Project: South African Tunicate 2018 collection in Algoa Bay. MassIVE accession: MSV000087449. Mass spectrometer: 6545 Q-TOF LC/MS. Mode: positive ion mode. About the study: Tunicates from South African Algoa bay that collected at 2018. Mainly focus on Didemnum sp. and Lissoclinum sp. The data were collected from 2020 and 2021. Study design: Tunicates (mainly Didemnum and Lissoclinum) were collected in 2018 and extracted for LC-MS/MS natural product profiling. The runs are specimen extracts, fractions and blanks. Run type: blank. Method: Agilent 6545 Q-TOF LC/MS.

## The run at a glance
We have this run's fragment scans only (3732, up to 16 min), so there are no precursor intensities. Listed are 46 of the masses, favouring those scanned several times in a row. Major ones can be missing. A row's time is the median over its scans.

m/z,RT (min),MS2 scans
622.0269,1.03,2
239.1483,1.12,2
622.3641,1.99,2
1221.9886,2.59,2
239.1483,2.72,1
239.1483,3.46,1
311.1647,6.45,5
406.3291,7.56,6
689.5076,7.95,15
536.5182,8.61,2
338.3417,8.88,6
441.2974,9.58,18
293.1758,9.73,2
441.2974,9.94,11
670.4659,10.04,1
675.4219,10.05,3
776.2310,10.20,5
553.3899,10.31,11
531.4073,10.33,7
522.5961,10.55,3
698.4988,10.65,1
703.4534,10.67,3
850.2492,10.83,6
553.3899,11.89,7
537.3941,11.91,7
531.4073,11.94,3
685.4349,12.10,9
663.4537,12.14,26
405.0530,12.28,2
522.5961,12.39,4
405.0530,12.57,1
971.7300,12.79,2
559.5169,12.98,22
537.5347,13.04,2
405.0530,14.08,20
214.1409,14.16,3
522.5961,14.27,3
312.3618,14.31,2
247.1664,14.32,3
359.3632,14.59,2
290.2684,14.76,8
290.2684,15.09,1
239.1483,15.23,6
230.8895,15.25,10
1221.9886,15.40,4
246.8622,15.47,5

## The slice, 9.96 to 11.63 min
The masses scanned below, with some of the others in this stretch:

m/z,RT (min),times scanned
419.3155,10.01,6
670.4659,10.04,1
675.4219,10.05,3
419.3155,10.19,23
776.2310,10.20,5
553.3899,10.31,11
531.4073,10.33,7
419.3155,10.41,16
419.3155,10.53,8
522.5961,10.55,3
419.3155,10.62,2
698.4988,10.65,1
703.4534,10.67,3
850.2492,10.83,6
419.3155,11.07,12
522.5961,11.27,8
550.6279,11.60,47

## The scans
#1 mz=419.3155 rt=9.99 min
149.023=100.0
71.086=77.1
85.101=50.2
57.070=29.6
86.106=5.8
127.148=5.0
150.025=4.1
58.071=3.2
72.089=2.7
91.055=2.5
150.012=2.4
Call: Precursor ion composition C26H43O4+; no structure assigned.
Assigned peaks: 57.070 = C4H9+; 71.086 = C5H11+; 85.101 = C6H13+; 127.148 = C9H19+; 149.023 = C8H5O3+

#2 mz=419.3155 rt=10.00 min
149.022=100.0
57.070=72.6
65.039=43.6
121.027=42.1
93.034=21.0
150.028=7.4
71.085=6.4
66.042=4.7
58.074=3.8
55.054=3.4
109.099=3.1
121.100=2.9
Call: [M+H]+, C26H42O4, CC(C)CCCCCCOC(=O)c1ccccc1C(=O)OCCCCCCC(C)C, Diisononyl phthalate [level 2] Isomers are not excluded. (Benzenoids > Benzene and substituted derivatives).
Assigned peaks: 57.070 = C4H9+; 65.039 = C5H5+; 71.085 = C5H11+; 93.034 = C6H5O+; 149.022 = C8H5O3+

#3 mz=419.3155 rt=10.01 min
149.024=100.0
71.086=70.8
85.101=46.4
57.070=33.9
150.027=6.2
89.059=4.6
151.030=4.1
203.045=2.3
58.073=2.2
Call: Formula only (level 4): ion C26H43O4+; adduct uncertain.
Assigned peaks: 57.070 = C4H9+; 71.086 = C5H11+; 85.101 = C6H13+; 149.024 = C8H5O3+

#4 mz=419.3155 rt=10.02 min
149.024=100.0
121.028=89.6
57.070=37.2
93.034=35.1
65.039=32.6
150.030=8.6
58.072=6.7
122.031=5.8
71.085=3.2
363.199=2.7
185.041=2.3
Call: Diisononyl phthalate, C26H42O4, [M+H]+, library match (level 2). SMILES CC(C)CCCCCCOC(=O)c1ccccc1C(=O)OCCCCCCC(C)C Regioisomers cannot be ruled out by MS2. Belongs to Benzenoids > Benzene and substituted derivatives.
Assigned peaks: 57.070 = C4H9+; 65.039 = C5H5+; 71.085 = C5H11+; 93.034 = C6H5O+; 121.028 = C7H5O2+; 149.024 = C8H5O3+

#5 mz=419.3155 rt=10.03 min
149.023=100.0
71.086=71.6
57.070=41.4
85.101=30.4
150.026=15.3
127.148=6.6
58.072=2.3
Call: The ion is best explained as C26H43O4+.
Assigned peaks: 57.070 = C4H9+; 71.086 = C5H11+; 85.101 = C6H13+; 127.148 = C9H19+; 149.023 = C8H5O3+

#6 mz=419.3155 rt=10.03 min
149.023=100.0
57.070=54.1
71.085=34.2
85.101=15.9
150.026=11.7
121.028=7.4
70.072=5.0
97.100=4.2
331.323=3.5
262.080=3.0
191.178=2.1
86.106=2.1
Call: [M+H]+ of Diisononyl phthalate (C26H42O4); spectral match. C(CCCC(C)C)CCOC(=O)c1ccccc1C(=O)OCCCCCCC(C)C A positional isomer or stereoisomer could give the same spectrum. (Benzenoids / Benzene and substituted derivatives).
Assigned peaks: 57.070 = C4H9+; 71.085 = C5H11+; 85.101 = C6H13+; 121.028 = C7H5O2+; 149.023 = C8H5O3+

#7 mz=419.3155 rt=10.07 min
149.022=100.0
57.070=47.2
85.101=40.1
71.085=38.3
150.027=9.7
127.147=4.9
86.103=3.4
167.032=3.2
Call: C26H43O4+ fits the precursor's mass; [M+H]+ of C26H42O4. Structure not assigned.
Assigned peaks: 57.070 = C4H9+; 71.085 = C5H11+; 85.101 = C6H13+; 127.147 = C9H19+; 149.022 = C8H5O3+

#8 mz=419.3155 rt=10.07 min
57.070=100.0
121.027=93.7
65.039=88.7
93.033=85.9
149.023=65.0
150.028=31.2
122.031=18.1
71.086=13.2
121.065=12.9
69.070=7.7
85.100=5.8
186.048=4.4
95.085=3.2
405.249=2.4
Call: C26H42O4, seen as [M+H]+. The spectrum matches Diisononyl phthalate, CC(C)CCCCCCOC(=O)c1ccccc1C(=O)OCCCCCCC(C)C (MSI level 2). Isomers are not excluded. Class: Benzene and substituted derivatives.
Assigned peaks: 57.070 = C4H9+; 65.039 = C5H5+; 93.033 = C6H5O+; 149.023 = C8H5O3+

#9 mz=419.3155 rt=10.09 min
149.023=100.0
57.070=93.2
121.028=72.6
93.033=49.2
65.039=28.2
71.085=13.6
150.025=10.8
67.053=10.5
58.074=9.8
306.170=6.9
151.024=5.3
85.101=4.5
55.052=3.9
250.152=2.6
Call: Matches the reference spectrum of Diisononyl phthalate. Formula C26H42O4, ion [M+H]+, structure CC(C)CCCCCCOC(=O)c1ccccc1C(=O)OCCCCCCC(C)C. Regioisomers cannot be ruled out by MS2. Class: Benzenoids > Benzene and substituted derivatives.
Assigned peaks: 57.070 = C4H9+; 65.039 = C5H5+; 71.085 = C5H11+; 93.033 = C6H5O+; 121.028 = C7H5O2+; 149.023 = C8H5O3+

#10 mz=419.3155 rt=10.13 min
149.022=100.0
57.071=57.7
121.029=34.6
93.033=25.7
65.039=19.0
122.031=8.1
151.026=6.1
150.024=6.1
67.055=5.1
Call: Diisononyl phthalate, C26H42O4, [M+H]+, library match (level 2). SMILES CC(C)CCCCCCOC(=O)c1ccccc1C(=O)OCCCCCCC(C)C Regioisomers cannot be ruled out by MS2. Belongs to Benzenoids > Benzene and substituted derivatives.
Assigned peaks: 57.071 = C4H9+; 65.039 = C5H5+; 93.033 = C6H5O+; 121.029 = C7H5O2+; 149.022 = C8H5O3+

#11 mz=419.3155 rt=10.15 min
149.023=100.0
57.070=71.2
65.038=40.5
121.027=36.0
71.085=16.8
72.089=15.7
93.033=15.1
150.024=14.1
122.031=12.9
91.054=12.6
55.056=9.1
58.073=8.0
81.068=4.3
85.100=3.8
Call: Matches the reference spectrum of Diisononyl phthalate. Formula C26H42O4, ion [M+H]+, structure CC(C)CCCCCCOC(=O)c1ccccc1C(=O)OCCCCCCC(C)C. Stereochemistry is not determined. (Benzenoids / Benzene and substituted derivatives).
Assigned peaks: 57.070 = C4H9+; 65.038 = C5H5+; 71.085 = C5H11+; 93.033 = C6H5O+; 121.027 = C7H5O2+; 149.023 = C8H5O3+

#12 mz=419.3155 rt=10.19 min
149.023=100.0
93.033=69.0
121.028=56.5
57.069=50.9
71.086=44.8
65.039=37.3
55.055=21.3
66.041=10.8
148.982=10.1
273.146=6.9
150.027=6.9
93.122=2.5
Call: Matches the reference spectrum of Diisononyl phthalate. Formula C26H42O4, ion [M+H]+, structure CC(C)CCCCCCOC(=O)c1ccccc1C(=O)OCCCCCCC(C)C. Regioisomers cannot be ruled out by MS2. Class: Benzenoids > Benzene and substituted derivatives.
Assigned peaks: 57.069 = C4H9+; 65.039 = C5H5+; 71.086 = C5H11+; 93.033 = C6H5O+; 121.028 = C7H5O2+; 149.023 = C8H5O3+

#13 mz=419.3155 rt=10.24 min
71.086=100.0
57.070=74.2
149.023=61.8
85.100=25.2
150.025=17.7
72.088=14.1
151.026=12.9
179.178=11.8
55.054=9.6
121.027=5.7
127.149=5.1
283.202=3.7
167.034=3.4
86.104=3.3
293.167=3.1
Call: C26H42O4, seen as [M+H]+. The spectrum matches Diisononyl phthalate, CC(C)CCCCCCOC(=O)c1ccccc1C(=O)OCCCCCCC(C)C (MSI level 2). A positional isomer or stereoisomer could give the same spectrum. Class: Benzenoids > Benzene and substituted derivatives.
Assigned peaks: 57.070 = C4H9+; 71.086 = C5H11+; 85.100 = C6H13+; 149.023 = C8H5O3+

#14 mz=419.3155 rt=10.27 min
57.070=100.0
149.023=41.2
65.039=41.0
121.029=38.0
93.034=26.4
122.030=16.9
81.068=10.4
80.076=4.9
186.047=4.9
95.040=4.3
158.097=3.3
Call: C26H42O4, seen as [M+H]+. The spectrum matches Diisononyl phthalate, CC(C)CCCCCCOC(=O)c1ccccc1C(=O)OCCCCCCC(C)C (MSI level 2). Isomers are not excluded. (Benzenoids > Benzene and substituted derivatives).
Assigned peaks: 57.070 = C4H9+; 65.039 = C5H5+; 93.034 = C6H5O+; 121.029 = C7H5O2+; 149.023 = C8H5O3+

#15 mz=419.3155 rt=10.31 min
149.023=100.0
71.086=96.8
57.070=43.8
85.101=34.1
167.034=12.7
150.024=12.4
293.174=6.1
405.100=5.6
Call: C26H42O4, seen as [M+H]+. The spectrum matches Diisononyl phthalate, C(C)(C)CCCCCCOC(=O)c1ccccc1C(=O)OCCCCCCC(C)C (MSI level 2). Stereochemistry is not determined. (Benzenoids > Benzene and substituted derivatives).
Assigned peaks: 57.070 = C4H9+; 71.086 = C5H11+; 85.101 = C6H13+; 149.023 = C8H5O3+; 293.174 = C17H25O4+

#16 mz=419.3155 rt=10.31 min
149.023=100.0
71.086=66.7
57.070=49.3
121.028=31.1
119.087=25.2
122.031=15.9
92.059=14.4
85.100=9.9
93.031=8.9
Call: Level 2: Diisononyl phthalate | C26H42O4 | [M+H]+ | CC(C)CCCCCCOC(=O)c1ccccc1C(=O)OCCCCCCC(C)C Isomers are not excluded. (Benzenoids > Benzene and substituted derivatives).
Assigned peaks: 57.070 = C4H9+; 71.086 = C5H11+; 121.028 = C7H5O2+; 149.023 = C8H5O3+

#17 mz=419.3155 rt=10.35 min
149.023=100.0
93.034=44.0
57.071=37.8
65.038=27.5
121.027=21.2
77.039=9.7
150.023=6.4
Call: Neutral formula C26H42O4 ([M+H]+); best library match Diisononyl phthalate, SMILES CC(C)CCCCCCOC(=O)c1ccccc1C(=O)OCCCCCCC(C)C. No standard was run, so an isomer is possible. Compound class: Benzenoids > Benzene and substituted derivatives.
Assigned peaks: 57.071 = C4H9+; 65.038 = C5H5+; 93.034 = C6H5O+; 149.023 = C8H5O3+

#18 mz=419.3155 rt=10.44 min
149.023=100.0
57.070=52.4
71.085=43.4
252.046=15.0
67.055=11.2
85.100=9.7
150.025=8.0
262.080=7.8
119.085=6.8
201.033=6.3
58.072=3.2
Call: Diisononyl phthalate, C26H42O4, [M+H]+, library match (level 2). SMILES CC(C)CCCCCCOC(=O)c1ccccc1C(=O)OCCCCCCC(C)C The isomer Maxacalcitol (C=C1C(=CC=C2CCCC3(C)C2CCC3C(C)OCCC(C)(C)O)CC(O)CC1O) fits about as well. Compound class: Benzene and substituted derivatives.
Assigned peaks: 57.070 = C4H9+; 71.085 = C5H11+; 85.100 = C6H13+; 149.023 = C8H5O3+

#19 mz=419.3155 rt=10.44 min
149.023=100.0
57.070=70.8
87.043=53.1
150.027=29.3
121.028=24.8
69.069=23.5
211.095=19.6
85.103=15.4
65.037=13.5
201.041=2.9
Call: C26H43O4+; most likely C26H42O4 as [M+H]+. No structure assigned. Estimated probability 0.94. Likely class: Benzene and substituted derivatives.
Assigned peaks: 57.070 = C4H9+; 69.069 = C5H9+; 87.043 = C4H7O2+; 121.028 = C7H5O2+; 149.023 = C8H5O3+

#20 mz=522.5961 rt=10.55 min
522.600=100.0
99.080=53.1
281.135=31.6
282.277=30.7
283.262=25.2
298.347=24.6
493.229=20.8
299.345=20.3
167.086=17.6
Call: Composition C36H76N+; not identified further. A better scan would help confirm this. Much of the strong signal is not assigned to this ion.

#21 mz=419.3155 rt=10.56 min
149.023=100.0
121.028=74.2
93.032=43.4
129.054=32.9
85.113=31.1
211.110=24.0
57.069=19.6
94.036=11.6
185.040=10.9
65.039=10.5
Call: C26H43O4+; most likely C26H42O4 as [M+H]+. No structure assigned. Estimated probability 0.93. Likely class: Benzene and substituted derivatives.
Assigned peaks: 57.069 = C4H9+; 65.039 = C5H5+; 121.028 = C7H5O2+; 129.054 = C6H9O3+; 149.023 = C8H5O3+
Possible structures for C26H42O4 [M+H]+ (probability): Diisononyl phthalate, CC(C)CCCCCCOC(=O)c1ccccc1C(=O)OCCCCCCC(C)C: 14%; Octyl decyl phthalate, CCCCCCCCCCOC(=O)c1ccccc1C(=O)OCCCCCCCC: 10%; Dinonyl phthalate, CCCCCCCCCOC(=O)c1ccccc1C(=O)OCCCCCCCCC: 4%; 1-O-heptyl 2-O-undecyl benzene-1,2-dicarboxylate, CCCCCCCCCCCOC(=O)c1ccccc1C(=O)OCCCCCCC: 4%; none of these: 68%

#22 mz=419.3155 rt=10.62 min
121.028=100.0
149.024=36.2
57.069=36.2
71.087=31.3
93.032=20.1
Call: C26H43O4+; most likely C26H42O4 as [M+H]+. No structure assigned. Estimated probability 1.00. Likely class: Benzene and substituted derivatives.
Assigned peaks: 57.069 = C4H9+; 121.028 = C7H5O2+; 149.024 = C8H5O3+
Possible structures for C26H42O4 [M+H]+ (probability): Diisononyl phthalate, CC(C)CCCCCCOC(=O)c1ccccc1C(=O)OCCCCCCC(C)C: 16%; Dinonyl phthalate, CCCCCCCCCOC(=O)c1ccccc1C(=O)OCCCCCCCCC: 7%; Octyl decyl phthalate, CCCCCCCCCCOC(=O)c1ccccc1C(=O)OCCCCCCCC: 7%; bis(4,6-dimethylheptyl) benzene-1,2-dicarboxylate, CC(C)CC(C)CCCOC(=O)c1ccccc1C(=O)OCCCC(C)CC(C)C: 5%; CC(C)CCCCCCCOC(=O)c1ccccc1C(=O)OCCCCCC(C)C: 4%; none of these: 61%

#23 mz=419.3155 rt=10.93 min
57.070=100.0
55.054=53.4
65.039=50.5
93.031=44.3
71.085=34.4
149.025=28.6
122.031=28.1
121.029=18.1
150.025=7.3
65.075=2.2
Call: Tentative: Diisononyl phthalate (C26H42O4, [M+H]+), CC(C)CCCCCCOC(=O)c1ccccc1C(=O)OCCCCCCC(C)C, or a close isomer. Compound class: Benzene and substituted derivatives.
Assigned peaks: 57.070 = C4H9+; 65.039 = C5H5+; 71.085 = C5H11+; 121.029 = C7H5O2+

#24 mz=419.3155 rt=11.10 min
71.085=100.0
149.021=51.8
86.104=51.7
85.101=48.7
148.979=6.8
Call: C26H43O4+; most likely C26H42O4 as [M+H]+. No structure assigned. Estimated probability 0.92. Likely class: Benzene and substituted derivatives.
Assigned peaks: 71.085 = C5H11+; 85.101 = C6H13+
Possible structures for C26H42O4 [M+H]+ (probability): Maxacalcitol, C=C1C(=CC=C2CCCC3(C)C2CCC3C(C)OCCC(C)(C)O)CC(O)CC1O: 32%; Diisononyl phthalate, CC(C)CCCCCCOC(=O)c1ccccc1C(=O)OCCCCCCC(C)C: 6%; Bis(3,5,5-trimethylhexyl) phthalate, CC(CCOC(=O)c1ccccc1C(=O)OCCC(C)CC(C)(C)C)CC(C)(C)C: 4%; none of these: 58%

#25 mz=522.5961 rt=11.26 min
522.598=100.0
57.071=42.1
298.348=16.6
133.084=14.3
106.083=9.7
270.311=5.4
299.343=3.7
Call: Tentatively N,N-Didodecyl-1-dodecanamine, CCCCCCCCCCCCN(CCCCCCCCCCCC)CCCCCCCCCCCC or a related isomer (C36H75N, [M+H]+). Estimated probability 0.56. Likely class: Organonitrogen compounds.
Assigned peaks: 57.071 = C4H9+; 298.348 = C20H44N+; 522.598 = C36H76N+ (precursor)

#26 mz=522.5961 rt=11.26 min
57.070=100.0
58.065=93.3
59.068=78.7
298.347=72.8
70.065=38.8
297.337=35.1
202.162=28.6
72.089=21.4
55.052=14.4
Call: Composition C36H76N+; not identified further. Estimated probability 0.99. Likely class: Organonitrogen compounds.
Assigned peaks: 57.070 = C4H9+; 58.065 = C3H8N+; 298.347 = C20H44N+
Possible structures (probability): N,N-Didodecyl-1-dodecanamine, CCCCCCCCCCCCN(CCCCCCCCCCCC)CCCCCCCCCCCC as [M+H]+: 26%; hexadecyl-dimethyl-octadecylazanium, CCCCCCCCCCCCCCCCCC[N+](C)(C)CCCCCCCCCCCCCCCC as [M]+: 8%; none of these: 66%

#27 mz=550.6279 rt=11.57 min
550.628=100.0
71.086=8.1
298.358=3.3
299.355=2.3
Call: Composition C38H80N+; not identified further. Estimated probability 0.90. Likely class: Organonitrogen compounds.
Assigned peaks: 71.086 = C5H11+; 550.628 = C38H80N+ (precursor)

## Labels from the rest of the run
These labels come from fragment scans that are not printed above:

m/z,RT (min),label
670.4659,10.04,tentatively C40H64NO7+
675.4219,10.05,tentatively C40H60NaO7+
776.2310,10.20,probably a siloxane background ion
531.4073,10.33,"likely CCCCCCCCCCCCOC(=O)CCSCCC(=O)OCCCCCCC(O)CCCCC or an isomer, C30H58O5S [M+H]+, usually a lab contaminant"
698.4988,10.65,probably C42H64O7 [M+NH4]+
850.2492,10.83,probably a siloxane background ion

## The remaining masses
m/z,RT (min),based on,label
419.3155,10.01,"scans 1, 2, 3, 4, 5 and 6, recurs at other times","putatively Diisononyl phthalate or an isomer, C26H42O4 [M+H]+, usually a lab contaminant (perhaps background, or a peak's tail)"
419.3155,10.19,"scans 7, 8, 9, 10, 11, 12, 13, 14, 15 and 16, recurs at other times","putatively Diisononyl phthalate or an isomer, C26H42O4 [M+H]+, usually a lab contaminant (perhaps background, or a peak's tail)"
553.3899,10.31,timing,"probably [M+Na]+ of the molecule that gives 531.4073 (likely CCCCCCCCCCCCOC(=O)CCSCCC(=O)OCCCCCCC(O)CCCCC or an isomer), usually a lab contaminant"
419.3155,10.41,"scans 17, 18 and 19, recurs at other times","putatively Diisononyl phthalate or an isomer, C26H42O4 [M+H]+, usually a lab contaminant (perhaps background, or a peak's tail)"
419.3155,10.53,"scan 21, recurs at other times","probably C26H42O4 [M+H]+ (perhaps background, or a peak's tail)"
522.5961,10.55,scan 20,probably C36H76N+ (the spectrum may be mixed)
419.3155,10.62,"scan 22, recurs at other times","probably C26H42O4 [M+H]+ (perhaps background, or a peak's tail)"
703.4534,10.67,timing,probably [M+Na]+ of the molecule that gives 698.4988 (C42H64O7)
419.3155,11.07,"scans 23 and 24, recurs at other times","tentatively Diisononyl phthalate or an isomer, C26H42O4 [M+H]+, usually a lab contaminant (perhaps background, or a peak's tail)"
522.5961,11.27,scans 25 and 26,"tentatively N,N-Didodecyl-1-dodecanamine or an isomer, C36H75N [M+H]+, usually a lab contaminant"
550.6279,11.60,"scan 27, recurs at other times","C38H80N+ (perhaps background, or a peak's tail)"

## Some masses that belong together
- At 10.33 min, 2 masses probably come from one molecule, likely CCCCCCCCCCCCOC(=O)CCSCCC(=O)OCCCCCCC(O)CCCCC or an isomer (C30H58O5S), usually a lab contaminant: 531.4073 [M+H]+ and 553.3899 [M+Na]+.
- At 10.65 min, 2 masses probably come from one molecule, C42H64O7: 698.4988 [M+NH4]+ and 703.4534 [M+Na]+.